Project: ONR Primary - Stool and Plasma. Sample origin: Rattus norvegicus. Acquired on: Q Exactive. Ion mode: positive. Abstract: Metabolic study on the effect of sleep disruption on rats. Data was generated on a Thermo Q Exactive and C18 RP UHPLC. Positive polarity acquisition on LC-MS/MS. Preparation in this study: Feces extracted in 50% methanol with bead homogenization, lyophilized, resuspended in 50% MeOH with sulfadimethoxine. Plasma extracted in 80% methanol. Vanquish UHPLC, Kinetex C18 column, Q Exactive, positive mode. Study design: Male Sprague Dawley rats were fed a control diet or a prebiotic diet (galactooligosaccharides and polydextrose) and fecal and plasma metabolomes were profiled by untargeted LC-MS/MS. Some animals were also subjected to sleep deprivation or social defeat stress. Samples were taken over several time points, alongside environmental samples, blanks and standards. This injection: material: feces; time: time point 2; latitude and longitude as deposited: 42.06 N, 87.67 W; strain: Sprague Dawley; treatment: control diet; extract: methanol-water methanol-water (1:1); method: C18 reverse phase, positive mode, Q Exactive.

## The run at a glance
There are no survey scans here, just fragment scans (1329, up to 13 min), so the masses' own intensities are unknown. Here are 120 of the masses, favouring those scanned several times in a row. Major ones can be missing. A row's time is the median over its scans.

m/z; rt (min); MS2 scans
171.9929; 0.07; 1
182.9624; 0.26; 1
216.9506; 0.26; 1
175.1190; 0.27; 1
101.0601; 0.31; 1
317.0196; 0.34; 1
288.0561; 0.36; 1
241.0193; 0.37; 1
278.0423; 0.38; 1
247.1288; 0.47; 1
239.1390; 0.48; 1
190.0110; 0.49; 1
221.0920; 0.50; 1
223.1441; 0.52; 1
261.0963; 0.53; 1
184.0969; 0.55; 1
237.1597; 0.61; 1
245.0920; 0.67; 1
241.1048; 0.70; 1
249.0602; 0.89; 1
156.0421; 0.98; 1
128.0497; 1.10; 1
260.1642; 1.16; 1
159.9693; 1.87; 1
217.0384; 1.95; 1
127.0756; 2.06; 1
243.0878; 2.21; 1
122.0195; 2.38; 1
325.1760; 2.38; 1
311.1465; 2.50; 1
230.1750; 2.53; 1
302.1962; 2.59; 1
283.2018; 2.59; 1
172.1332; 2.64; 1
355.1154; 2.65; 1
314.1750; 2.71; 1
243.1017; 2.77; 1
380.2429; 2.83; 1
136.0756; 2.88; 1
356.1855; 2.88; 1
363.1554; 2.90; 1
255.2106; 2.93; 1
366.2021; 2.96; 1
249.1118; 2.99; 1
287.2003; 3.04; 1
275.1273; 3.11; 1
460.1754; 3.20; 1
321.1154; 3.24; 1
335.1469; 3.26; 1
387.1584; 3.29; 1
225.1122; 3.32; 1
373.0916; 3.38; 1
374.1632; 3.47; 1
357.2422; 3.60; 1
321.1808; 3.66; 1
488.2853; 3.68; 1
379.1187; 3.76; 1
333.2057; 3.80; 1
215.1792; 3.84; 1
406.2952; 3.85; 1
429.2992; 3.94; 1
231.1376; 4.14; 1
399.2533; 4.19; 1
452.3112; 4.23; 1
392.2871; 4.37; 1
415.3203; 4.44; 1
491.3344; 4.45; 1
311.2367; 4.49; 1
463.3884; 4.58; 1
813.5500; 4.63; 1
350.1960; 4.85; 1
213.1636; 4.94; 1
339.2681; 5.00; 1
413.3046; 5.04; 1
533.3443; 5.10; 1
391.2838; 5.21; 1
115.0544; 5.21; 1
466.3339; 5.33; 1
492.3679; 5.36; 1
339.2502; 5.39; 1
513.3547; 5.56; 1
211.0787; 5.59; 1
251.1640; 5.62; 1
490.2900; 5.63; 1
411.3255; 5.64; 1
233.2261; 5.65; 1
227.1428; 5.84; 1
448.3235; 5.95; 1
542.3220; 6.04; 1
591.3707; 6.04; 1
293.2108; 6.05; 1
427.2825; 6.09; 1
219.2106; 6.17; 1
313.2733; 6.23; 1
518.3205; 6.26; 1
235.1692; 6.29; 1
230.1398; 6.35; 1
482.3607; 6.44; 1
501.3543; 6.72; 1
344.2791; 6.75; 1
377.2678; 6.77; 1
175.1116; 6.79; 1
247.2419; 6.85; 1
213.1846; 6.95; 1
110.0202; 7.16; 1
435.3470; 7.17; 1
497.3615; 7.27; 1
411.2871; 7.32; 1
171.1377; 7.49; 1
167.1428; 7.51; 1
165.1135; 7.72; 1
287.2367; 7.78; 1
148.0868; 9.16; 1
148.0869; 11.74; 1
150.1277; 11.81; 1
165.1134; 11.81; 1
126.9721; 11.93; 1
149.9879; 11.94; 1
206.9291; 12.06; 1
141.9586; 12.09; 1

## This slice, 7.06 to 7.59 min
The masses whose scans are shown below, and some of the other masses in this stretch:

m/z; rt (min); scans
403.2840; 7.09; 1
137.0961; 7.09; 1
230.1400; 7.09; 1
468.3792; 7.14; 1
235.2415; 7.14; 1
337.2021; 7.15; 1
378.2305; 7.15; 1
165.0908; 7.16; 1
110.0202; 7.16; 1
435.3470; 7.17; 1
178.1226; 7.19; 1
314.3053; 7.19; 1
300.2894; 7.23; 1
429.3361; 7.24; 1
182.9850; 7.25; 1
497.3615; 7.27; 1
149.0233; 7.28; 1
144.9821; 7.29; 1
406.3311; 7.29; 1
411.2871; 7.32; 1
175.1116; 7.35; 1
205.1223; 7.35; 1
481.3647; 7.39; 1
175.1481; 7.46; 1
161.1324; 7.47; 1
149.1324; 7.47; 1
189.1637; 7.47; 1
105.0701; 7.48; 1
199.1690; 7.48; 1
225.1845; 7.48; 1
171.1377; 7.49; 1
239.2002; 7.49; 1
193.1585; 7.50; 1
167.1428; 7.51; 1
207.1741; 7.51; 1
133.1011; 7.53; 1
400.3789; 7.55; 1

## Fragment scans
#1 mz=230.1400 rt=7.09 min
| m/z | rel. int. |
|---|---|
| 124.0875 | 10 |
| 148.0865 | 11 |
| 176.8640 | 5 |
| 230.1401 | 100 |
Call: Composition C12H16N5+; not identified further. A better scan would help confirm this. (p = 0.98).
Peak formulas, by exact mass: 230.1401 precursor | 148.0865 C8H10N3+ loss of C4H6N2 | 124.0875 C6H10N3+

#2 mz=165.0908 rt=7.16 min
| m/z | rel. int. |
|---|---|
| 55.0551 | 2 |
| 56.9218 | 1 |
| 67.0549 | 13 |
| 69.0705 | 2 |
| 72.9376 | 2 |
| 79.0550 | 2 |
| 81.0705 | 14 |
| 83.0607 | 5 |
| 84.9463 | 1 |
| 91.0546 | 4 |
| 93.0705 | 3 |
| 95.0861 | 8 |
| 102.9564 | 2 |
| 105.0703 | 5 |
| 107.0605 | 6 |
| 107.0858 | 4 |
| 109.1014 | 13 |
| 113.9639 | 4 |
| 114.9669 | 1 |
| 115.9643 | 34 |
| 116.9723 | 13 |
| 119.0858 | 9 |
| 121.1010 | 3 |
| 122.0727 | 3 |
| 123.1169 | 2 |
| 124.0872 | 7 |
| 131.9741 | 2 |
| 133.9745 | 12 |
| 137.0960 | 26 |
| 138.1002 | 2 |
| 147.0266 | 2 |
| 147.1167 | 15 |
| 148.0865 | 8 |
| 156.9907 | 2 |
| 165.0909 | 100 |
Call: C10H13O2+; most likely C10H12O2 as [M+H]+. No structure assigned.

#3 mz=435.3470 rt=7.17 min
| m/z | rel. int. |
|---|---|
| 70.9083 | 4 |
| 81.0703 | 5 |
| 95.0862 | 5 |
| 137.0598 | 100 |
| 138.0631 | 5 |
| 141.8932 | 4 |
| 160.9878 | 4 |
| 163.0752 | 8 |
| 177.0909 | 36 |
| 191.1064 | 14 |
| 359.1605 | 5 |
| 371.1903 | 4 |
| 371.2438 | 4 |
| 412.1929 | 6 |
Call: C27H47O4+; most likely C27H46O4 as [M+H]+. No structure assigned. (p = 0.71).
Peak formulas, by exact mass: 191.1064 C12H15O2+ | 177.0909 C11H13O2+ | 163.0752 C10H11O2+ | 137.0598 C8H9O2+ | 95.0862 C7H11+ | 81.0703 C6H9+
Ranked candidates for C27H46O4 [M+H]+: 35% [16]-Gingerol, CCCCCCCCCCCCCCCC(O)CC(=O)CCc1ccc(O)c(OC)c1 | 5% Cc1cc(O)cc2c1OC(C)(CCCC(C)CCCC(C)CCCC(CO)CO)CC2 | 60% something else

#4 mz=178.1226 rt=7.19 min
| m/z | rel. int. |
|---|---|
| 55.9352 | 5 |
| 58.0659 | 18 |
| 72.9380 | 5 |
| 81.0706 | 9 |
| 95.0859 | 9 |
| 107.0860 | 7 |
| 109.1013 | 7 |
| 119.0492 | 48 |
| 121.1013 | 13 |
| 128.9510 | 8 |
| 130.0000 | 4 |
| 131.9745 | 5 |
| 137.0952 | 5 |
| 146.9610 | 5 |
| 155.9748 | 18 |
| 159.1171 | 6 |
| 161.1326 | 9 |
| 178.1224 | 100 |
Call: C11H16NO+; most likely C11H16NO as [M]+. No structure assigned. (p = 0.83).
Peak formulas, by exact mass: 178.1224 precursor | 137.0952 C9H13O+ loss of C2H3N | 121.1013 C9H13+ loss of C2H3NO | 119.0492 C8H7O+ loss of C3H9N | 109.1013 C8H13+ loss of C3H3NO | 107.0860 C8H11+ loss of C3H5NO | 95.0859 C7H11+ loss of C4H5NO | 81.0706 C6H9+ loss of C5H7NO | 58.0659 C3H8N+
Ranked candidates for C11H16NO [M]+: 35% (2-formylphenyl)methyl-trimethylazanium, C[N+](C)(C)Cc1ccccc1C=O | 14% trimethyl(phenacyl)azanium, C[N+](C)(C)CC(=O)c1ccccc1 | 12% (3-formylphenyl)methyl-trimethylazanium, C[N+](C)(C)Cc1cccc(C=O)c1 | 10% (4-formylphenyl)methyl-trimethylazanium, C[N+](C)(C)Cc1ccc(C=O)cc1 | 29% something else

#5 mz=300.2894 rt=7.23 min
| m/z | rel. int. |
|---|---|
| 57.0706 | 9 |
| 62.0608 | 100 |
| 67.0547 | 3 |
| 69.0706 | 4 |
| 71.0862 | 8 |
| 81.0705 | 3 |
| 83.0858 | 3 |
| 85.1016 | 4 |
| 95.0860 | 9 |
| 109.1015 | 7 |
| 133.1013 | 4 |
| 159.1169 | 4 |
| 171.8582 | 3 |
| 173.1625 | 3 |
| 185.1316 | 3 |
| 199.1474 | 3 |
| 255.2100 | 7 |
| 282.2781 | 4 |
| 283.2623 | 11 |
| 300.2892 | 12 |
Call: [M+H]+ of C18H37NO2; probably Palmitoylethanolamide, CCCCCCCCCCCCCCCC(=O)NCCO or a near isomer. (p = 0.87). Class: Organonitrogen compounds.
Peak formulas, by exact mass: 300.2892 precursor | 133.1013 C10H13+ | 109.1015 C8H13+ | 95.0860 C7H11+ | 85.1016 C6H13+ | 71.0862 C5H11+ | 62.0608 C2H8NO+ | 57.0706 C4H9+

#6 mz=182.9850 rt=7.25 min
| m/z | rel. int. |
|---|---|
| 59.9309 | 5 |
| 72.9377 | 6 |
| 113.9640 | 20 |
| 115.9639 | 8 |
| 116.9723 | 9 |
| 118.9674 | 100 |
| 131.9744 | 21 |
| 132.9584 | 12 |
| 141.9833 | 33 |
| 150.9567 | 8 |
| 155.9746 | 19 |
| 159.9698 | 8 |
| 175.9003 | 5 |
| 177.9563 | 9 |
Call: Likely inorganic or metal-containing ion. (p = 0.80)

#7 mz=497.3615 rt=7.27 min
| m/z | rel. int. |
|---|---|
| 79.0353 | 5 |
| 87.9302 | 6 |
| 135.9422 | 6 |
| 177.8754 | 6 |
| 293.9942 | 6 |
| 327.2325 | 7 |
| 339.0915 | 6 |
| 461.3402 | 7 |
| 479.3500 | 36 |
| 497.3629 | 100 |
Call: Tentative composition C32H49O4+.

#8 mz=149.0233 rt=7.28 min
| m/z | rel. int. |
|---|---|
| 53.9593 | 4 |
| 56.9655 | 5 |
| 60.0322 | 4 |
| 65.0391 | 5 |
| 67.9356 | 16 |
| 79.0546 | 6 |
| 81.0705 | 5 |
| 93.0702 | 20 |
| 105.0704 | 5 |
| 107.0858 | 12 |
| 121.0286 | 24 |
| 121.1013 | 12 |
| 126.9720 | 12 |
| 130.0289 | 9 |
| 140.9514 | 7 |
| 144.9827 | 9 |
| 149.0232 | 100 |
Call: Tentative composition C8H5O3+.

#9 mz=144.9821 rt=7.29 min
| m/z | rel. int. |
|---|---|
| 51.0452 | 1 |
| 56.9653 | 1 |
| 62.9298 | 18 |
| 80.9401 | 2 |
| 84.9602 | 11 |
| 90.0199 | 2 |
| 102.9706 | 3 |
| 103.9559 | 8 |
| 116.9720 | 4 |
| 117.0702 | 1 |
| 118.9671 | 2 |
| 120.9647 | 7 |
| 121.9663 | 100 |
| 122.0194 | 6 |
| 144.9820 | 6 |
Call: Likely inorganic or metal-containing ion. (p = 0.80)

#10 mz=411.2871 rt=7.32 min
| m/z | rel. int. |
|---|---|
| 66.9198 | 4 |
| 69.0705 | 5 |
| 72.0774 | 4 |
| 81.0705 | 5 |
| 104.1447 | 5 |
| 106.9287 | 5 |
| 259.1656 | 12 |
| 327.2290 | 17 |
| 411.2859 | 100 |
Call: Tentative composition C25H40NaO3+. A better scan would help confirm this.

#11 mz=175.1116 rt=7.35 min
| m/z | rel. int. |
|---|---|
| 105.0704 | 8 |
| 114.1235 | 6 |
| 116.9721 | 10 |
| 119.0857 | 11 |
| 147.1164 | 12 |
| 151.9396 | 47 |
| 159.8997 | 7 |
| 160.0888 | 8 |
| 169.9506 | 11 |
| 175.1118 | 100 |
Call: Tentative composition C12H15O+.

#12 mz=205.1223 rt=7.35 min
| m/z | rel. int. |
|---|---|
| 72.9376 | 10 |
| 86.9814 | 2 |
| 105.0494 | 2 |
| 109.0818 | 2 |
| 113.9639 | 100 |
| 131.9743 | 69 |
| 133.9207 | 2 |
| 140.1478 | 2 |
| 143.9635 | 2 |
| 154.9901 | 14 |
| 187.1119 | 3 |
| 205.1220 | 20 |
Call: Likely inorganic or metal-containing ion. (p = 0.80)

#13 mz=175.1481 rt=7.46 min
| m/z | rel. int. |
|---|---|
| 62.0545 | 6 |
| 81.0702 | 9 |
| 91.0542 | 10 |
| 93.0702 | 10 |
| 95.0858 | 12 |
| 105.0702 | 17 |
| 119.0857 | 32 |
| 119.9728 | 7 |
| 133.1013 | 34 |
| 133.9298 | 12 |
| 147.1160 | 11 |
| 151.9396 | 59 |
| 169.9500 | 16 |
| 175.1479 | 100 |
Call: Composition C13H19+; not identified further. (p = 1.00).
Peak formulas, by exact mass: 175.1479 precursor | 133.1013 C10H13+ loss of C3H6 | 119.0857 C9H11+ loss of C4H8 | 105.0702 C8H9+ loss of C5H10 | 95.0858 C7H11+ loss of C6H8 | 93.0702 C7H9+ loss of C6H10 | 91.0542 C7H7+ loss of C6H12 | 81.0702 C6H9+ loss of C7H10

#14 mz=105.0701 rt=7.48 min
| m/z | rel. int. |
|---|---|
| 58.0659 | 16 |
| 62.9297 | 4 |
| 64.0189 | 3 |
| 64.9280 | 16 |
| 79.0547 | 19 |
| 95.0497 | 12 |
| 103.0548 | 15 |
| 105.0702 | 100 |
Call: Composition C8H9+; not identified further.

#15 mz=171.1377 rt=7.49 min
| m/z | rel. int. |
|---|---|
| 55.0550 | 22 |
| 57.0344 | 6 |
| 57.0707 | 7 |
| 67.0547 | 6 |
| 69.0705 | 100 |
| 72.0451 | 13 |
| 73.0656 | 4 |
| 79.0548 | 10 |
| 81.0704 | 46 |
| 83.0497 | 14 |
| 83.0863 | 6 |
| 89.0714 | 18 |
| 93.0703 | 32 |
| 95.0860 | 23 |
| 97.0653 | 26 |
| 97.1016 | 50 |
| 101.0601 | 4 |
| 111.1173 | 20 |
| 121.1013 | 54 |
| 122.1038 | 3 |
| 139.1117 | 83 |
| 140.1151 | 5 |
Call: Tentatively the lipid FA 9:1 methyl ester (C10H18O2, [M+H]+). (p = 0.52).
Peak formulas, by exact mass: 139.1117 C9H15O+ loss of CH4O | 121.1013 C9H13+ | 111.1173 C8H15+ loss of C2H4O2 | 101.0601 C5H9O2+ loss of C5H10 | 97.1016 C7H13+ loss of C3H6O2 | 97.0653 C6H9O+ loss of C4H10O | 95.0860 C7H11+ loss of C3H8O2 | 93.0703 C7H9+ | 83.0863 C6H11+ loss of C4H8O2 | 83.0497 C5H7O+ loss of C5H12O | 81.0704 C6H9+ loss of C4H10O2 | 79.0548 C6H7+ | 69.0705 C5H9+ | 67.0547 C5H7+ | 57.0707 C4H9+ | 57.0344 C3H5O+ | 55.0550 C4H7+

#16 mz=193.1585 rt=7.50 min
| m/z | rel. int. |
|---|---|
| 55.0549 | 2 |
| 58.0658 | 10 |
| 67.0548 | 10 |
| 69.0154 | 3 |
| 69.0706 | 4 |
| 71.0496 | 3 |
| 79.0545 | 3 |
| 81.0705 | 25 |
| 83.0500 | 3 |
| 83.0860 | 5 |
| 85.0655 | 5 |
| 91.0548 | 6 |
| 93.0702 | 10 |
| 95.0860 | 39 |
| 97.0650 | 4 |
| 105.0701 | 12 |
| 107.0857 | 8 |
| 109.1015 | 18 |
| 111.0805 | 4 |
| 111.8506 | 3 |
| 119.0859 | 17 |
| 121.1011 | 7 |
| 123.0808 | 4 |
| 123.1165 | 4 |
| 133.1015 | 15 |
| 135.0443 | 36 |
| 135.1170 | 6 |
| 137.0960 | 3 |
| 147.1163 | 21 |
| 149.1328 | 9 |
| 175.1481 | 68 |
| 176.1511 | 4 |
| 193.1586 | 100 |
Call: C13H21O+; most likely C13H20O as [M+H]+. No structure assigned. (p = 0.81).
Peak formulas, by exact mass: 193.1586 precursor | 175.1481 C13H19+ loss of H2O | 149.1328 C11H17+ loss of C2H4O | 147.1163 C11H15+ loss of C2H6O | 137.0960 C9H13O+ loss of C4H8 | 135.1170 C10H15+ loss of C3H6O | 133.1015 C10H13+ loss of C3H8O | 123.1165 C9H15+ loss of C4H6O | 123.0808 C8H11O+ loss of C5H10 | 121.1011 C9H13+ loss of C4H8O | 119.0859 C9H11+ loss of C4H10O | 111.0805 C7H11O+ loss of C6H10 | 109.1015 C8H13+ loss of C5H8O | 107.0857 C8H11+ loss of C5H10O | 105.0701 C8H9+ loss of C5H12O | 97.0650 C6H9O+ loss of C7H12 | 95.0860 C7H11+ loss of C6H10O | 93.0702 C7H9+ | 91.0548 C7H7+ | 85.0655 C5H9O+ | 83.0860 C6H11+ | 81.0705 C6H9+ | 79.0545 C6H7+ | 71.0496 C4H7O+ | 69.0706 C5H9+ | 67.0548 C5H7+

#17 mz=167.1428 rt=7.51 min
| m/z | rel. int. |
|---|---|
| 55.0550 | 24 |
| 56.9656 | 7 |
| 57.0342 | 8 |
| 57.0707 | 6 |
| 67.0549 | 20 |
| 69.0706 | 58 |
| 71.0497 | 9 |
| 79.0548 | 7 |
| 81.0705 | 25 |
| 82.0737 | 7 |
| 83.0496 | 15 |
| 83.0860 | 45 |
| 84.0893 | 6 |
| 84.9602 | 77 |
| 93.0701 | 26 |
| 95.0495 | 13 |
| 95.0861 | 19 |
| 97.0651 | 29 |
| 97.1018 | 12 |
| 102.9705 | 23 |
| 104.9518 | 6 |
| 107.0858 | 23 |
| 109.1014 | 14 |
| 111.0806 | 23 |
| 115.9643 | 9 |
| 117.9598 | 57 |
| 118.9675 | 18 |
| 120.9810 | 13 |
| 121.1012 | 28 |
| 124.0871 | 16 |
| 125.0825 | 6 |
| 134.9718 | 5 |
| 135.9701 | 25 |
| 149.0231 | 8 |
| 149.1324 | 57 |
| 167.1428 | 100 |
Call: Composition C11H19O+; not identified further. (p = 1.00).
Peak formulas, by exact mass: 167.1428 precursor | 149.1324 C11H17+ loss of H2O | 121.1012 C9H13+ loss of C2H6O | 111.0806 C7H11O+ loss of C4H8 | 109.1014 C8H13+ loss of C3H6O | 107.0858 C8H11+ loss of C3H8O | 97.1018 C7H13+ loss of C4H6O | 97.0651 C6H9O+ loss of C5H10 | 95.0861 C7H11+ loss of C4H8O | 95.0495 C6H7O+ loss of C5H12 | 93.0701 C7H9+ loss of C4H10O | 83.0860 C6H11+ loss of C5H8O | 83.0496 C5H7O+ loss of C6H12 | 81.0705 C6H9+ loss of C5H10O | 79.0548 C6H7+ loss of C5H12O | 71.0497 C4H7O+ loss of C7H12 | 69.0706 C5H9+ loss of C6H10O | 67.0549 C5H7+ | 57.0707 C4H9+ | 57.0342 C3H5O+ | 55.0550 C4H7+

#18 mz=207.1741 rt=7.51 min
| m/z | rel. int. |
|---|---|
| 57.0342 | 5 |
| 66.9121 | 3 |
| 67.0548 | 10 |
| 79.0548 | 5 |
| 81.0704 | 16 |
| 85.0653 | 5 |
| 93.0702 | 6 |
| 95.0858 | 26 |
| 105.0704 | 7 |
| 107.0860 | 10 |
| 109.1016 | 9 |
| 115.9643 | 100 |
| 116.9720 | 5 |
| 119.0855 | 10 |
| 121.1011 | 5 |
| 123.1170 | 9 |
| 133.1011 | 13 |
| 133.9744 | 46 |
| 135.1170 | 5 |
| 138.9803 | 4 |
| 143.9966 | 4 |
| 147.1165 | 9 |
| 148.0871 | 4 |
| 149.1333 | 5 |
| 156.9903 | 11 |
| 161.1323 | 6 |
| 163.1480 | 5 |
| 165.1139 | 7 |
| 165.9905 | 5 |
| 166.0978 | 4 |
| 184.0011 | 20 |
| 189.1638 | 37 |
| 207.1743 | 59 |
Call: C14H23O+; most likely C14H22O as [M+H]+. No structure assigned.

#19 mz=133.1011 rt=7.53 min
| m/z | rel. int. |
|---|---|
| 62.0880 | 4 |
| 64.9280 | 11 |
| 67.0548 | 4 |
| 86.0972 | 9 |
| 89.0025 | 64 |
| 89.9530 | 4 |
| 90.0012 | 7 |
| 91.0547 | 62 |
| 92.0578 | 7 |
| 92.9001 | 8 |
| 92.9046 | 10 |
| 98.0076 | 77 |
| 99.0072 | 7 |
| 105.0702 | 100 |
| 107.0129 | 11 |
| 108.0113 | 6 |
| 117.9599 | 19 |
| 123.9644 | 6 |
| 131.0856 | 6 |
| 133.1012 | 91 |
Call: Composition C10H13+; not identified further.

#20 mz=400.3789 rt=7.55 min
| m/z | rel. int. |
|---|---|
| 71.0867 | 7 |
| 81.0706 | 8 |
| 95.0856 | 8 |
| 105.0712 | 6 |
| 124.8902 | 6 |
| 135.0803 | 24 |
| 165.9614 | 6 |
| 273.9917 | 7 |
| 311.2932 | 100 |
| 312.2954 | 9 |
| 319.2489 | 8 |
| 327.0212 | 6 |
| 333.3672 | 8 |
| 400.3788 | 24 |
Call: Composition C24H50NO3+; not identified further. A better scan would help confirm this.

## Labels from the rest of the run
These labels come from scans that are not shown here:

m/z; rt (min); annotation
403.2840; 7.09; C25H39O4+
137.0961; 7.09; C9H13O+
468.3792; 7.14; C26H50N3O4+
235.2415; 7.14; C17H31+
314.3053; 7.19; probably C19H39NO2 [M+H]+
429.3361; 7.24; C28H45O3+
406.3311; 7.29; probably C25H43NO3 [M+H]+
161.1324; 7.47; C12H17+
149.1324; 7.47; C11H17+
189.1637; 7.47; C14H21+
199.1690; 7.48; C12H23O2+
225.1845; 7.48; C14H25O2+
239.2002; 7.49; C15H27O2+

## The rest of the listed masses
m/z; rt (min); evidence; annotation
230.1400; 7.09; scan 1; probably C12H16N5+
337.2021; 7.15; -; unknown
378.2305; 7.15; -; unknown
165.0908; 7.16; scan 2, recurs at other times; probably C10H12O2 [M+H]+ (perhaps background, or a peak's tail)
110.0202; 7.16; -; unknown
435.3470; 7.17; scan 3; probably C27H46O4 [M+H]+
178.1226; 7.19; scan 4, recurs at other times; probably C11H16NO [M]+ (perhaps background, or a peak's tail)
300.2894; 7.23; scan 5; likely Palmitoylethanolamide or an isomer, C18H37NO2 [M+H]+
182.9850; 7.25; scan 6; probably an inorganic or metal-containing ion
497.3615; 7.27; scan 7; tentatively C32H49O4+
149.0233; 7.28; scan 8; tentatively C8H5O3+
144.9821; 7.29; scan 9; probably an inorganic or metal-containing ion
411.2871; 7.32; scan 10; tentatively C25H40NaO3+
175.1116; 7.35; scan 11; tentatively C12H15O+
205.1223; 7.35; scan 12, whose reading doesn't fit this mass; unknown
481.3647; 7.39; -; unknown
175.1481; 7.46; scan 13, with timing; probably [M+H-H2O]+ of the molecule that gives 193.1585 (C13H20O)
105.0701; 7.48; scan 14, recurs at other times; probably C8H9+ (perhaps background, or a peak's tail)
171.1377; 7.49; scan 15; tentatively FA 9:1 methyl ester, C10H18O2 [M+H]+
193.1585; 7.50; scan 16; probably C13H20O [M+H]+
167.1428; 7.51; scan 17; C11H19O+
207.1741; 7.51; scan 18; probably C14H22O [M+H]+
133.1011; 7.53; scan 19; probably C10H13+
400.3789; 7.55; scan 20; probably C24H50NO3+

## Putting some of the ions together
- At 7.50 min, 2 masses probably come from one molecule, C13H20O: 193.1585 [M+H]+ and 175.1481 [M+H-H2O]+.